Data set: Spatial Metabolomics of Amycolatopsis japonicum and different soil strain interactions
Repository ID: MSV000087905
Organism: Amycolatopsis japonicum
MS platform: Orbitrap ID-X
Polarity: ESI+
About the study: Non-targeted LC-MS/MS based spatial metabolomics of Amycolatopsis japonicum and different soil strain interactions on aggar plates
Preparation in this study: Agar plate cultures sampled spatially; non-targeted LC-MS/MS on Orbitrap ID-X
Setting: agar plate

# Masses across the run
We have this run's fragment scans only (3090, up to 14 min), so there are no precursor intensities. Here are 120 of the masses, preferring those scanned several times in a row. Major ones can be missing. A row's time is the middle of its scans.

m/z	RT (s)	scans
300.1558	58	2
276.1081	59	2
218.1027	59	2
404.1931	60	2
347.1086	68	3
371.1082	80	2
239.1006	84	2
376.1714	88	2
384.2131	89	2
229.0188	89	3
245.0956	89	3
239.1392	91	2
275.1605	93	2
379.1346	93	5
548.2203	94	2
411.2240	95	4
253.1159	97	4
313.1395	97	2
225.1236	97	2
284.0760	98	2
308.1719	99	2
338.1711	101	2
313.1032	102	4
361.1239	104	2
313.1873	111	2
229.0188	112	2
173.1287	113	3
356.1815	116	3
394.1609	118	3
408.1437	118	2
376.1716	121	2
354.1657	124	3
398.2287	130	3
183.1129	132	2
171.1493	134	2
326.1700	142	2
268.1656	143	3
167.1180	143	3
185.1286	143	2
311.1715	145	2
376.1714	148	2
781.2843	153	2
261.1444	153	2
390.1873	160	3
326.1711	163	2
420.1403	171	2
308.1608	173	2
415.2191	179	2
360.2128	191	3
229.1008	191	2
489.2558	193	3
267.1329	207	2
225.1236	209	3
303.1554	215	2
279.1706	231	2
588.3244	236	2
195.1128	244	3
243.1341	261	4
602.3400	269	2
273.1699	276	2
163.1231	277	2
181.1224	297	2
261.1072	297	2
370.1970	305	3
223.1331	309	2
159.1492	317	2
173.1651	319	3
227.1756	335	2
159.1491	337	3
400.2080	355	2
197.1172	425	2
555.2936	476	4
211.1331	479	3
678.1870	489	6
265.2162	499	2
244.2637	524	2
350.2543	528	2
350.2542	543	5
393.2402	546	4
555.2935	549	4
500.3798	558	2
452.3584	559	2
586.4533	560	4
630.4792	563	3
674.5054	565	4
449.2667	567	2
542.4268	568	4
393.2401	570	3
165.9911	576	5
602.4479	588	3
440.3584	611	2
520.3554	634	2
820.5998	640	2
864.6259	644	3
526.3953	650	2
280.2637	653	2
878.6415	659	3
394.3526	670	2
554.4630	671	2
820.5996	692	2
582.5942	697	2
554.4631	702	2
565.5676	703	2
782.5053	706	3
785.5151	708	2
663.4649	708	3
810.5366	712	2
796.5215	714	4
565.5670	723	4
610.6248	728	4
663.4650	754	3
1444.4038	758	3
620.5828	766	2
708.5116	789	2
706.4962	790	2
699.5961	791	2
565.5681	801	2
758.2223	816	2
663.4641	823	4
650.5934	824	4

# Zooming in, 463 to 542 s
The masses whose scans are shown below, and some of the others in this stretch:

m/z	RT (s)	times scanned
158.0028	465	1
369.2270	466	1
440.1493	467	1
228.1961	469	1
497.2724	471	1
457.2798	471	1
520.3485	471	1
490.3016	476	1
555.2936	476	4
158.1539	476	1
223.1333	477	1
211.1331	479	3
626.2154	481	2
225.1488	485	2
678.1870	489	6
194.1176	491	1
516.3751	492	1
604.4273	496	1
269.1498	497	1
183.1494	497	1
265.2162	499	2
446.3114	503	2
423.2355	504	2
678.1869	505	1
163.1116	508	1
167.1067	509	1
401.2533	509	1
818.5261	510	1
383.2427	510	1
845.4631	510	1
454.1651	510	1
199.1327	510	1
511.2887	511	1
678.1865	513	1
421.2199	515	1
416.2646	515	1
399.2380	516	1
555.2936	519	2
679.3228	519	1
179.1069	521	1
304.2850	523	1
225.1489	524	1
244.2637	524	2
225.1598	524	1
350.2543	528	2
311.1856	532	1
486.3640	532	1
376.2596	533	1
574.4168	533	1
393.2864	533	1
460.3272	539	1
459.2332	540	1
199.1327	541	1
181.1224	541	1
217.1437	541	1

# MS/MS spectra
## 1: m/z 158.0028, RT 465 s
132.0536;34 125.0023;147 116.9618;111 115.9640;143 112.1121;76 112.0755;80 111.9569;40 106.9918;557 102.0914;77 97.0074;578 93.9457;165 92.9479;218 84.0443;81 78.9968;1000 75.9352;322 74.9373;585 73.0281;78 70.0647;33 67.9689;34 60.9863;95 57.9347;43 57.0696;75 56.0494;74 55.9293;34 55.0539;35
No formula scored well. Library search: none.

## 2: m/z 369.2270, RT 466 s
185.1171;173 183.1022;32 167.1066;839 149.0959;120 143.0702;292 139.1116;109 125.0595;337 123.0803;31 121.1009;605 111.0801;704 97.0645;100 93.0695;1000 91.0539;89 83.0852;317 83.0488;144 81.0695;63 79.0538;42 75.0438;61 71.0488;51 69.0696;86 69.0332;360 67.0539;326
Ion formula C20H33O6+; adduct and structure open. Confidence 0.99. Likely class: Carboxylic acids and derivatives.
Fragment ions: m/z 67.0539 C5H7+; m/z 69.0332 C4H5O+; m/z 69.0696 C5H9+; m/z 71.0488 C4H7O+; m/z 75.0438 C3H7O2+; m/z 79.0538 C6H7+; m/z 81.0695 C6H9+; m/z 83.0488 C5H7O+; m/z 83.0852 C6H11+; m/z 91.0539 C7H7+; m/z 93.0695 C7H9+; m/z 97.0645 C6H9O+; m/z 111.0801 C7H11O+; m/z 121.1009 C9H13+; m/z 125.0595 C7H9O2+; m/z 139.1116 C9H15O+; m/z 143.0702 C7H11O3+; m/z 149.0959 C10H13O+; m/z 167.1066 C10H15O2+; m/z 185.1171 C10H17O3+

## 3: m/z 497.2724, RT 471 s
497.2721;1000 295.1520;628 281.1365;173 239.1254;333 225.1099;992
Tentative formulas, best first: C24H42NaO9+ 0.37. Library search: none.

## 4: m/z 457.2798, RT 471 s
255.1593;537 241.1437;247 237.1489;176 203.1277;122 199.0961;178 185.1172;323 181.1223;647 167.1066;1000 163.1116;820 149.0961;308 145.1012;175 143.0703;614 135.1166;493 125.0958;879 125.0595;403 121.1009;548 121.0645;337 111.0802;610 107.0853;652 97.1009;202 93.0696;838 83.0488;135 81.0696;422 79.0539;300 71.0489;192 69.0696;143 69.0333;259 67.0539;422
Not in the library, but it fragments like Bonactin (CCC(O)CC1CCC(C(C)C(=O)OC(C)CC2CCC(C(C)C(=O)O)O2)O1) offset by +56.0262 = +C3H4O. Likely C24H40O8, observed as [M+H]+. The link is tentative.
Fragment ions: m/z 67.0539 C5H7+; m/z 69.0333 C4H5O+; m/z 69.0696 C5H9+; m/z 71.0489 C4H7O+; m/z 79.0539 C6H7+; m/z 81.0696 C6H9+; m/z 83.0488 C5H7O+; m/z 93.0696 C7H9+; m/z 97.1009 C7H13+; m/z 107.0853 C8H11+; m/z 111.0802 C7H11O+; m/z 121.0645 C8H9O+; m/z 121.1009 C9H13+; m/z 125.0595 C7H9O2+; m/z 125.0958 C8H13O+; m/z 135.1166 C10H15+; m/z 143.0703 C7H11O3+; m/z 145.1012 C11H13+; m/z 149.0961 C10H13O+; m/z 163.1116 C11H15O+; m/z 167.1066 C10H15O2+; m/z 181.1223 C11H17O2+; m/z 185.1172 C10H17O3+; m/z 199.0961 C10H15O4+; m/z 237.1489 C14H21O3+; m/z 241.1437 C13H21O4+; m/z 255.1593 C14H23O4+

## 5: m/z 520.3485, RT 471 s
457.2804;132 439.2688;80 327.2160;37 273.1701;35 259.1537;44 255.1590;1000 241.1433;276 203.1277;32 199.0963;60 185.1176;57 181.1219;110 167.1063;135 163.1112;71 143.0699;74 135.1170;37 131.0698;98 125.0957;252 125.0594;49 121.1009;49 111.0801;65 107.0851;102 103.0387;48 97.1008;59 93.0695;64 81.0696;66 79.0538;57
Ion C26H50NO9+, likely [M+NH4]+ of C26H46O9; structure open. Confidence 0.99.
Fragment ions: m/z 79.0538 C6H7+; m/z 81.0696 C6H9+; m/z 93.0695 C7H9+; m/z 97.1008 C7H13+; m/z 103.0387 C4H7O3+; m/z 107.0851 C8H11+; m/z 111.0801 C7H11O+; m/z 121.1009 C9H13+; m/z 125.0594 C7H9O2+; m/z 125.0957 C8H13O+; m/z 131.0698 C6H11O3+; m/z 143.0699 C7H11O3+; m/z 163.1112 C11H15O+; m/z 167.1063 C10H15O2+; m/z 181.1219 C11H17O2+; m/z 185.1176 C10H17O3+; m/z 199.0963 C10H15O4+; m/z 241.1433 C13H21O4+; m/z 255.1590 C14H23O4+; m/z 259.1537 C13H23O5+; m/z 439.2688 C24H39O7+; m/z 457.2804 C24H41O8+

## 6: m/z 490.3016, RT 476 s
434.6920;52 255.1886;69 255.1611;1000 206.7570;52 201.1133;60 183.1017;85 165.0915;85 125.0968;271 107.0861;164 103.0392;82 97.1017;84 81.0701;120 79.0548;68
Ion formula C24H44NO9+; adduct and structure open. Confidence 0.95.
Fragment ions: m/z 79.0548 C6H7+; m/z 81.0701 C6H9+; m/z 97.1017 C7H13+; m/z 103.0392 C4H7O3+; m/z 107.0861 C8H11+; m/z 125.0968 C8H13O+; m/z 165.0915 C10H13O2+; m/z 183.1017 C10H15O3+; m/z 255.1611 C17H21NO+•

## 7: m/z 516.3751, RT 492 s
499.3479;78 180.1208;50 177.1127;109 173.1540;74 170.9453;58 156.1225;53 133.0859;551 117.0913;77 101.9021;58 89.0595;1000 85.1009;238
Ion C24H54NO10+, likely [M+NH4]+ of C24H50O10; structure open. Confidence 0.97. Likely class: Organooxygen compounds.
Fragment ions: m/z 85.1009 C6H13+; m/z 89.0595 C4H9O2+; m/z 117.0913 C6H13O2+; m/z 133.0859 C6H13O3+; m/z 173.1540 C10H21O2+; m/z 177.1127 C8H17O4+; m/z 499.3479 C24H51O10+ (NH3 lost)
Ranked candidates for C24H50O10 [M+NH4]+: 47% CCCCCCOCCOCCOCCOCCOCCOCCOCCOCCOCCO; 3% CCC(C)CCOCCOCCOCCOCCOCCOCCOCCOCCOCCO (in silico); 50% not listed

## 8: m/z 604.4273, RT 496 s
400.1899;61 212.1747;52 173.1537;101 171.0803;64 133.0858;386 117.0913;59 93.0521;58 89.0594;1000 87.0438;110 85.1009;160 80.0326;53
Ion C28H62NO12+, likely [M+NH4]+ of C28H58O12; structure open. Confidence 0.96.
Fragment ions: m/z 85.1009 C6H13+; m/z 87.0438 C4H7O2+; m/z 89.0594 C4H9O2+; m/z 117.0913 C6H13O2+; m/z 133.0858 C6H13O3+; m/z 171.0803 C12H11O+; m/z 173.1537 C10H21O2+
Ranked candidates for C28H58O12 [M+NH4]+: 49% CCCCCCOCCOCCOCCOCCOCCOCCOCCOCCOCCOCCOCCO; 4% CCC(C)CCOCCOCCOCCOCCOCCOCCOCCOCCOCCOCCOCCO (in silico); 47% not listed

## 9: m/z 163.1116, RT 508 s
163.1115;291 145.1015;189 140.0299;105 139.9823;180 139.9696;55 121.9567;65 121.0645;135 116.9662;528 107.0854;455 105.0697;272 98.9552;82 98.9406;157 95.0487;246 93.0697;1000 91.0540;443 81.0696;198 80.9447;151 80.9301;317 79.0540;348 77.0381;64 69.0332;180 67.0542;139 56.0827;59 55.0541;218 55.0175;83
Ion formula C11H15O+; adduct and structure open. Confidence 0.99.
Fragment ions: m/z 55.0175 C3H3O+; m/z 55.0541 C4H7+; m/z 67.0542 C5H7+ (C6H8O lost); m/z 69.0332 C4H5O+ (C7H10 lost); m/z 77.0381 C6H5+ (C5H10O lost); m/z 79.0540 C6H7+ (C5H8O lost); m/z 81.0696 C6H9+ (C5H6O lost); m/z 91.0540 C7H7+ (C4H8O lost); m/z 93.0697 C7H9+ (C4H6O lost); m/z 95.0487 C6H7O+ (C5H8 lost); m/z 105.0697 C8H9+ (C3H6O lost); m/z 107.0854 C8H11+ (C3H4O lost); m/z 121.0645 C8H9O+ (C3H6 lost); m/z 145.1015 C11H13+ (H2O lost); m/z 163.1115 precursor

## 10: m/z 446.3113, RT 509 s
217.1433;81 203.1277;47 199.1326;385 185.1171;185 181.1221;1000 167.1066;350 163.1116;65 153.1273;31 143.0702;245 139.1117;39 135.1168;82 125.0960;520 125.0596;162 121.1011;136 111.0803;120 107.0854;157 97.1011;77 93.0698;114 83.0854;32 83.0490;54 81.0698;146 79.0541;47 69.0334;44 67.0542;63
Level 3: related to the [M+NH4]+ ion of Bonactin, CCC(O)CC1CCC(C(C)C(=O)OC(C)CC2CCC(C(C)C(=O)O)O2)O1, with +C2H4 (+28.0313 Da). So [M+NH4]+ of C23H40O7.
Fragment ions: m/z 79.0541 C6H7+; m/z 81.0698 C6H9+; m/z 83.0490 C5H7O+; m/z 83.0854 C6H11+; m/z 93.0698 C7H9+; m/z 97.1011 C7H13+; m/z 107.0854 C8H11+; m/z 111.0803 C7H11O+; m/z 121.1011 C9H13+; m/z 125.0596 C7H9O2+; m/z 125.0960 C8H13O+; m/z 135.1168 C10H15+; m/z 139.1117 C9H15O+; m/z 143.0702 C7H11O3+; m/z 153.1273 C10H17O+; m/z 163.1116 C11H15O+; m/z 167.1066 C10H15O2+; m/z 181.1221 C11H17O2+; m/z 185.1171 C10H17O3+; m/z 199.1326 C11H19O3+; m/z 203.1277 C10H19O4+; m/z 217.1433 C11H21O4+

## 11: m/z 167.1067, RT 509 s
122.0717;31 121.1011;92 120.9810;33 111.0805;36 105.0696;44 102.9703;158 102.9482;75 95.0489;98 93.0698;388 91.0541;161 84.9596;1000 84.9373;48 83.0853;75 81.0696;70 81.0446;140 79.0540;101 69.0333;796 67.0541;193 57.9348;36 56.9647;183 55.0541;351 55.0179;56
Ion formula C10H15O2+; adduct and structure open. Confidence 1.00.
Fragment ions: m/z 55.0179 C3H3O+; m/z 55.0541 C4H7+; m/z 67.0541 C5H7+; m/z 69.0333 C4H5O+ (C6H10O lost); m/z 79.0540 C6H7+ (C4H8O2 lost); m/z 81.0696 C6H9+ (C4H6O2 lost); m/z 83.0853 C6H11+ (C4H4O2 lost); m/z 91.0541 C7H7+ (C3H8O2 lost); m/z 93.0698 C7H9+ (C3H6O2 lost); m/z 95.0489 C6H7O+ (C4H8O lost); m/z 105.0696 C8H9+ (C2H6O2 lost); m/z 121.1011 C9H13+ (CH2O2 lost)

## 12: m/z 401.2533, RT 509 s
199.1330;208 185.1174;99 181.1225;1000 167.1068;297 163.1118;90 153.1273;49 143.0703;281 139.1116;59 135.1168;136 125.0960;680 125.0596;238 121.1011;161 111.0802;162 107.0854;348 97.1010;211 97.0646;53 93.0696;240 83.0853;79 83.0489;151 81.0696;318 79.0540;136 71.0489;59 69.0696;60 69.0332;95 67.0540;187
Ion formula C21H37O7+; adduct and structure open. Confidence 1.00. Likely class: Carboxylic acids and derivatives.
Fragment ions: m/z 67.0540 C5H7+; m/z 69.0332 C4H5O+; m/z 69.0696 C5H9+; m/z 71.0489 C4H7O+; m/z 79.0540 C6H7+; m/z 81.0696 C6H9+; m/z 83.0489 C5H7O+; m/z 83.0853 C6H11+; m/z 93.0696 C7H9+; m/z 97.0646 C6H9O+; m/z 97.1010 C7H13+; m/z 107.0854 C8H11+; m/z 111.0802 C7H11O+; m/z 121.1011 C9H13+; m/z 125.0596 C7H9O2+; m/z 125.0960 C8H13O+; m/z 135.1168 C10H15+; m/z 139.1116 C9H15O+; m/z 143.0703 C7H11O3+; m/z 153.1273 C10H17O+; m/z 163.1118 C11H15O+; m/z 167.1068 C10H15O2+; m/z 181.1225 C11H17O2+; m/z 185.1174 C10H17O3+; m/z 199.1330 C11H19O3+

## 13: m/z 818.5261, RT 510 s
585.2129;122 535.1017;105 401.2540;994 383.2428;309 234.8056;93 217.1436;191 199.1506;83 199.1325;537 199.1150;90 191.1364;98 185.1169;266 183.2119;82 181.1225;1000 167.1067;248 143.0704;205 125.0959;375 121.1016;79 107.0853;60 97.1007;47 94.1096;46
Ion formula probably C42H76NO14+. Confidence 0.69.
Fragment ions: m/z 97.1007 C7H13+; m/z 107.0853 C8H11+; m/z 121.1016 C9H13+; m/z 125.0959 C8H13O+; m/z 143.0704 C7H11O3+; m/z 167.1067 C10H15O2+; m/z 181.1225 C11H17O2+; m/z 185.1169 C10H17O3+; m/z 199.1325 C11H19O3+; m/z 217.1436 C11H21O4+; m/z 383.2428 C21H35O6+; m/z 401.2540 C21H37O7+

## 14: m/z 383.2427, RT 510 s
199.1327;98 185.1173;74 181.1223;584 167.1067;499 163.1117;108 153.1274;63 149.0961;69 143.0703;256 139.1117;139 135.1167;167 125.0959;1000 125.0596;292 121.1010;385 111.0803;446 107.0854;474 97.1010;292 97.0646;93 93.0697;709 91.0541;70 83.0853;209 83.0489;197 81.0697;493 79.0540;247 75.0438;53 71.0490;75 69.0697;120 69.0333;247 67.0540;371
Ion formula C21H35O6+; adduct and structure open. Confidence 1.00.
Fragment ions: m/z 67.0540 C5H7+; m/z 69.0333 C4H5O+; m/z 69.0697 C5H9+; m/z 71.0490 C4H7O+; m/z 75.0438 C3H7O2+; m/z 79.0540 C6H7+; m/z 81.0697 C6H9+; m/z 83.0489 C5H7O+; m/z 83.0853 C6H11+; m/z 91.0541 C7H7+; m/z 93.0697 C7H9+; m/z 97.0646 C6H9O+; m/z 97.1010 C7H13+; m/z 107.0854 C8H11+; m/z 111.0803 C7H11O+; m/z 121.1010 C9H13+; m/z 125.0596 C7H9O2+; m/z 125.0959 C8H13O+; m/z 135.1167 C10H15+; m/z 139.1117 C9H15O+; m/z 143.0703 C7H11O3+; m/z 149.0961 C10H13O+; m/z 153.1274 C10H17O+; m/z 163.1117 C11H15O+; m/z 167.1067 C10H15O2+; m/z 181.1223 C11H17O2+; m/z 185.1173 C10H17O3+; m/z 199.1327 C11H19O3+

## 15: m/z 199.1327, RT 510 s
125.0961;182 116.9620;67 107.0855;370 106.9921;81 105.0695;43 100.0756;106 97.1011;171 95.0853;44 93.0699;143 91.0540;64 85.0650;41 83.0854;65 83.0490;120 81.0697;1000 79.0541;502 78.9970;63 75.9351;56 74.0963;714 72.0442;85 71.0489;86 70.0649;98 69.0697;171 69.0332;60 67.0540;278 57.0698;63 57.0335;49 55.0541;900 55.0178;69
Ion formula C11H19O3+; adduct and structure open. Confidence 0.99.
Fragment ions: m/z 55.0178 C3H3O+; m/z 55.0541 C4H7+; m/z 57.0335 C3H5O+; m/z 57.0698 C4H9+; m/z 67.0540 C5H7+; m/z 69.0332 C4H5O+; m/z 69.0697 C5H9+; m/z 71.0489 C4H7O+; m/z 79.0541 C6H7+; m/z 81.0697 C6H9+; m/z 83.0490 C5H7O+; m/z 83.0854 C6H11+; m/z 85.0650 C5H9O+; m/z 91.0540 C7H7+; m/z 93.0699 C7H9+; m/z 95.0853 C7H11+; m/z 97.1011 C7H13+; m/z 105.0695 C8H9+; m/z 107.0855 C8H11+ (C3H8O3 lost); m/z 125.0961 C8H13O+ (C3H6O2 lost)

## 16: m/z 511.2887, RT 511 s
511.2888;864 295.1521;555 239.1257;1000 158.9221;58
Ion formula probably C25H44NaO9+. Confidence 0.89.
Fragment ions: m/z 239.1257 C11H20NaO4+; m/z 295.1521 C14H24NaO5+; m/z 511.2888 precursor

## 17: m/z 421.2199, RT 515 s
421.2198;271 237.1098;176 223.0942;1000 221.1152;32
Tentatively CCC(CC1CCC(C(C)C(=O)O)O1)OC(=O)C(C)C1CCC(CC(C)=O)O1 (C21H34O7, [M+Na]+). Confidence 0.51.
Fragment ions: m/z 223.0942 C10H16NaO4+; m/z 237.1098 C11H18NaO4+; m/z 421.2198 precursor
Ranked candidates for C21H34O7 [M+Na]+: 51% CCC(CC1CCC(C(C)C(=O)O)O1)OC(=O)C(C)C1CCC(CC(C)=O)O1; 49% not listed

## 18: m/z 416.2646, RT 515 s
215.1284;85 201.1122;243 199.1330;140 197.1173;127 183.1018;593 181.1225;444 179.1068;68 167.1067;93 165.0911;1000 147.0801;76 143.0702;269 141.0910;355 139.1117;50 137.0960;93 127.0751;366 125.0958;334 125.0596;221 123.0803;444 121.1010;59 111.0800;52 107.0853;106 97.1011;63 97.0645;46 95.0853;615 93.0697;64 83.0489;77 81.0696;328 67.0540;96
Elutes with scan 17, and together they fit one molecule, C21H34O7, as [M+Na]+ there and [M+NH4]+ here. Going by this scan only: C21H34O7, [M+NH4]+: 2-[5-[2-[2-[5-(2-oxopropyl)oxolan-2-yl]propanoyloxy]butyl]oxolan-2-yl]propanoic acid or an isomer (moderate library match). O=C(O)C(C)C1CCC(CC(CC)OC(=O)C(C)C2CCC(CC(C)=O)O2)O1.
Fragment ions: m/z 67.0540 C5H7+; m/z 81.0696 C6H9+; m/z 83.0489 C5H7O+; m/z 93.0697 C7H9+; m/z 95.0853 C7H11+; m/z 97.0645 C6H9O+; m/z 97.1011 C7H13+; m/z 107.0853 C8H11+; m/z 121.1010 C9H13+; m/z 123.0803 C8H11O+; m/z 125.0596 C7H9O2+; m/z 125.0958 C8H13O+; m/z 127.0751 C7H11O2+; m/z 137.0960 C9H13O+; m/z 139.1117 C9H15O+; m/z 143.0702 C7H11O3+; m/z 147.0801 C10H11O+; m/z 165.0911 C10H13O2+; m/z 181.1225 C11H17O2+; m/z 183.1018 C10H15O3+; m/z 199.1330 C11H19O3+; m/z 201.1122 C10H17O4+

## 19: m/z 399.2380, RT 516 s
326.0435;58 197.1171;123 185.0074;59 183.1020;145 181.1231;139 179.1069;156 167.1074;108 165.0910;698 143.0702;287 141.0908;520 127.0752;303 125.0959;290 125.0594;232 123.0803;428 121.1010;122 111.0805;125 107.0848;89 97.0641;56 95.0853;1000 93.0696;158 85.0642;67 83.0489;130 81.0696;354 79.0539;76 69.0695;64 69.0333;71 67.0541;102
Elutes with scan 17, and together they fit one molecule, C21H34O7, as [M+Na]+ there and [M+H]+ here. That would make the ion C21H35O7+.
Fragment ions: m/z 67.0541 C5H7+; m/z 69.0333 C4H5O+; m/z 69.0695 C5H9+; m/z 79.0539 C6H7+; m/z 81.0696 C6H9+; m/z 83.0489 C5H7O+; m/z 85.0642 C5H9O+; m/z 93.0696 C7H9+; m/z 95.0853 C7H11+; m/z 97.0641 C6H9O+; m/z 107.0848 C8H11+; m/z 111.0805 C7H11O+; m/z 121.1010 C9H13+; m/z 123.0803 C8H11O+; m/z 125.0594 C7H9O2+; m/z 125.0959 C8H13O+; m/z 127.0752 C7H11O2+; m/z 141.0908 C8H13O2+; m/z 143.0702 C7H11O3+; m/z 165.0910 C10H13O2+; m/z 167.1074 C10H15O2+; m/z 179.1069 C11H15O2+; m/z 181.1231 C11H17O2+; m/z 183.1020 C10H15O3+; m/z 185.0074 C7H5O6+; m/z 197.1171 C11H17O3+

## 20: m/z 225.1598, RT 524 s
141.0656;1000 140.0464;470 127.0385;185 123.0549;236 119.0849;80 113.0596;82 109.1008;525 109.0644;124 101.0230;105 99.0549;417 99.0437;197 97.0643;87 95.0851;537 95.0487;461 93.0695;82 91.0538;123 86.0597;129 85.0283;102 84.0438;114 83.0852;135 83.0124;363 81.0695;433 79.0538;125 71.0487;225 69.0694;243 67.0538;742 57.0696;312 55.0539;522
Ion C12H21N2O2+, likely [M+H]+ of C12H20N2O2; structure open. Confidence 0.84.
Fragment ions: m/z 55.0539 C4H7+; m/z 57.0696 C4H9+; m/z 67.0538 C5H7+; m/z 69.0694 C5H9+; m/z 71.0487 C4H7O+; m/z 79.0538 C6H7+; m/z 81.0695 C6H9+; m/z 83.0124 C4H3O2+; m/z 83.0852 C6H11+; m/z 84.0438 C4H6NO+; m/z 85.0283 C4H5O2+; m/z 86.0597 C4H8NO+; m/z 91.0538 C7H7+; m/z 93.0695 C7H9+; m/z 95.0487 C6H7O+; m/z 95.0851 C7H11+; m/z 97.0643 C6H9O+; m/z 99.0437 C5H7O2+; m/z 99.0549 C4H7N2O+; m/z 109.0644 C7H9O+; m/z 109.1008 C8H13+; m/z 113.0596 C6H9O2+; m/z 119.0849 C9H11+; m/z 123.0549 C6H7N2O+; m/z 141.0656 C6H9N2O2+ (C6H12 lost)

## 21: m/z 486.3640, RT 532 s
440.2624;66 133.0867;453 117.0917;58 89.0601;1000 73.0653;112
Ion C23H52NO9+, likely [M+NH4]+ of C23H48O9; structure open. Confidence 0.98. Likely class: Organooxygen compounds.
Fragment ions: m/z 73.0653 C4H9O+; m/z 89.0601 C4H9O2+; m/z 117.0917 C6H13O2+; m/z 133.0867 C6H13O3+
Ranked candidates for C23H48O9 [M+NH4]+: 51% CCCCCCCOCCOCCOCCOCCOCCOCCOCCOCCO; 7% CCC(C)CCCOCCOCCOCCOCCOCCOCCOCCOCCO; 42% not listed

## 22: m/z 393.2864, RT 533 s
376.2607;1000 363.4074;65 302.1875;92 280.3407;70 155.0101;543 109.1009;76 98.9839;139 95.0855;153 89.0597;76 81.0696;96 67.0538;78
Ion formula C21H37N4O3+; adduct and structure open. A better scan would help confirm this.

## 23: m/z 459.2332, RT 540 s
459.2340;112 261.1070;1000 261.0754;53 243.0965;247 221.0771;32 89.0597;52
Fragments with one fitting formula: 89.0597 C4H9O2+. Tentative formulas, best first: C21H35N2O9+ 0.17. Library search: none.

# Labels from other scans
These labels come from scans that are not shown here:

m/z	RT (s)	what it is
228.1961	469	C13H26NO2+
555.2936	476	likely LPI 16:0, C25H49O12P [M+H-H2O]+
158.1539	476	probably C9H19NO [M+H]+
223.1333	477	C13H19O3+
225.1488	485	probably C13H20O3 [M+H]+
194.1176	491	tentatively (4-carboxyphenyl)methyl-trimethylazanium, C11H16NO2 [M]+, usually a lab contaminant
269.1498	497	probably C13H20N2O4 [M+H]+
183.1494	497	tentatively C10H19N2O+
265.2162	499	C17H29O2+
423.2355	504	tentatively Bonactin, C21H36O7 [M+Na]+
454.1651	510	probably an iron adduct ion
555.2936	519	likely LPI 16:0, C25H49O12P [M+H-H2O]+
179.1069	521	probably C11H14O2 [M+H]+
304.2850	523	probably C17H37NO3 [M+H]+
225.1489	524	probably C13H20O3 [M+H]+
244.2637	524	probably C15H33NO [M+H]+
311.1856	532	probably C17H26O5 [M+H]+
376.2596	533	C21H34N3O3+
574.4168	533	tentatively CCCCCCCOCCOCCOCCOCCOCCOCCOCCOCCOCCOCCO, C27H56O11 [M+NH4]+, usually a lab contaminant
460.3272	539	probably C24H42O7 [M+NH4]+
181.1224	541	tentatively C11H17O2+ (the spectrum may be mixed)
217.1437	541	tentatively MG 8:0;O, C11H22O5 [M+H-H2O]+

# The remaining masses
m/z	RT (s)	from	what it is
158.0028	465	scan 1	not assigned
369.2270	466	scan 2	C20H33O6+
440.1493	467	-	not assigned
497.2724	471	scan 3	not assigned
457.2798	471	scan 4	probably C24H40O8 [M+H]+
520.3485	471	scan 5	probably C26H46O9 [M+NH4]+
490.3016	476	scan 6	C24H44NO9+
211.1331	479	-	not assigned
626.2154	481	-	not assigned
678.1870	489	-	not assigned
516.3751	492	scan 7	probably C24H50O10 [M+NH4]+
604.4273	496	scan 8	probably C28H58O12 [M+NH4]+
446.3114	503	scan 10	probably C23H40O7 [M+NH4]+
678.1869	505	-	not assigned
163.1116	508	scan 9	C11H15O+
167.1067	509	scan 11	C10H15O2+
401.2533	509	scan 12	C21H37O7+
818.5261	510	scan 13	tentatively C42H76NO14+
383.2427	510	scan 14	C21H35O6+
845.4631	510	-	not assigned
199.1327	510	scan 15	C11H19O3+
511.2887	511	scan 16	tentatively C25H44NaO9+
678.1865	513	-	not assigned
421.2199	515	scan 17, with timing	tentatively CCC(CC1CCC(C(C)C(=O)O)O1)OC(=O)C(C)C1CCC(CC(C)=O)O1, C21H34O7 [M+Na]+, though it may just be [M+Na]+ of the molecule that gives 416.2646 (C21H34O7)
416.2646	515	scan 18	tentatively 2-[5-[2-[2-[5-(2-oxopropyl)oxolan-2-yl]propanoyloxy]butyl]oxolan-2-yl]propanoic acid or an isomer, C21H34O7 [M+NH4]+
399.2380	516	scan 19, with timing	probably [M+H]+ of the molecule that gives 416.2646 (C21H34O7)
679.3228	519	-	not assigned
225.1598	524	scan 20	probably C12H20N2O2 [M+H]+
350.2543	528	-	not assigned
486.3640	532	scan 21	probably C23H48O9 [M+NH4]+
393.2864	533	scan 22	probably C21H37N4O3+
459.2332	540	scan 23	not assigned
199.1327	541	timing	probably [M+H-2H2O]+ of the molecule that gives 217.1437 (tentatively MG 8:0;O)

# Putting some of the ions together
- At 515 s, 2 masses probably come from one molecule, tentatively 2-[5-[2-[2-[5-(2-oxopropyl)oxolan-2-yl]propanoyloxy]butyl]oxolan-2-yl]propanoic acid or an isomer (C21H34O7): 416.2646 [M+NH4]+ and 399.2380 [M+H]+.
- At 541 s, 2 masses probably come from one molecule, tentatively MG 8:0;O (C11H22O5): 217.1437 [M+H-H2O]+ and 199.1327 [M+H-2H2O]+.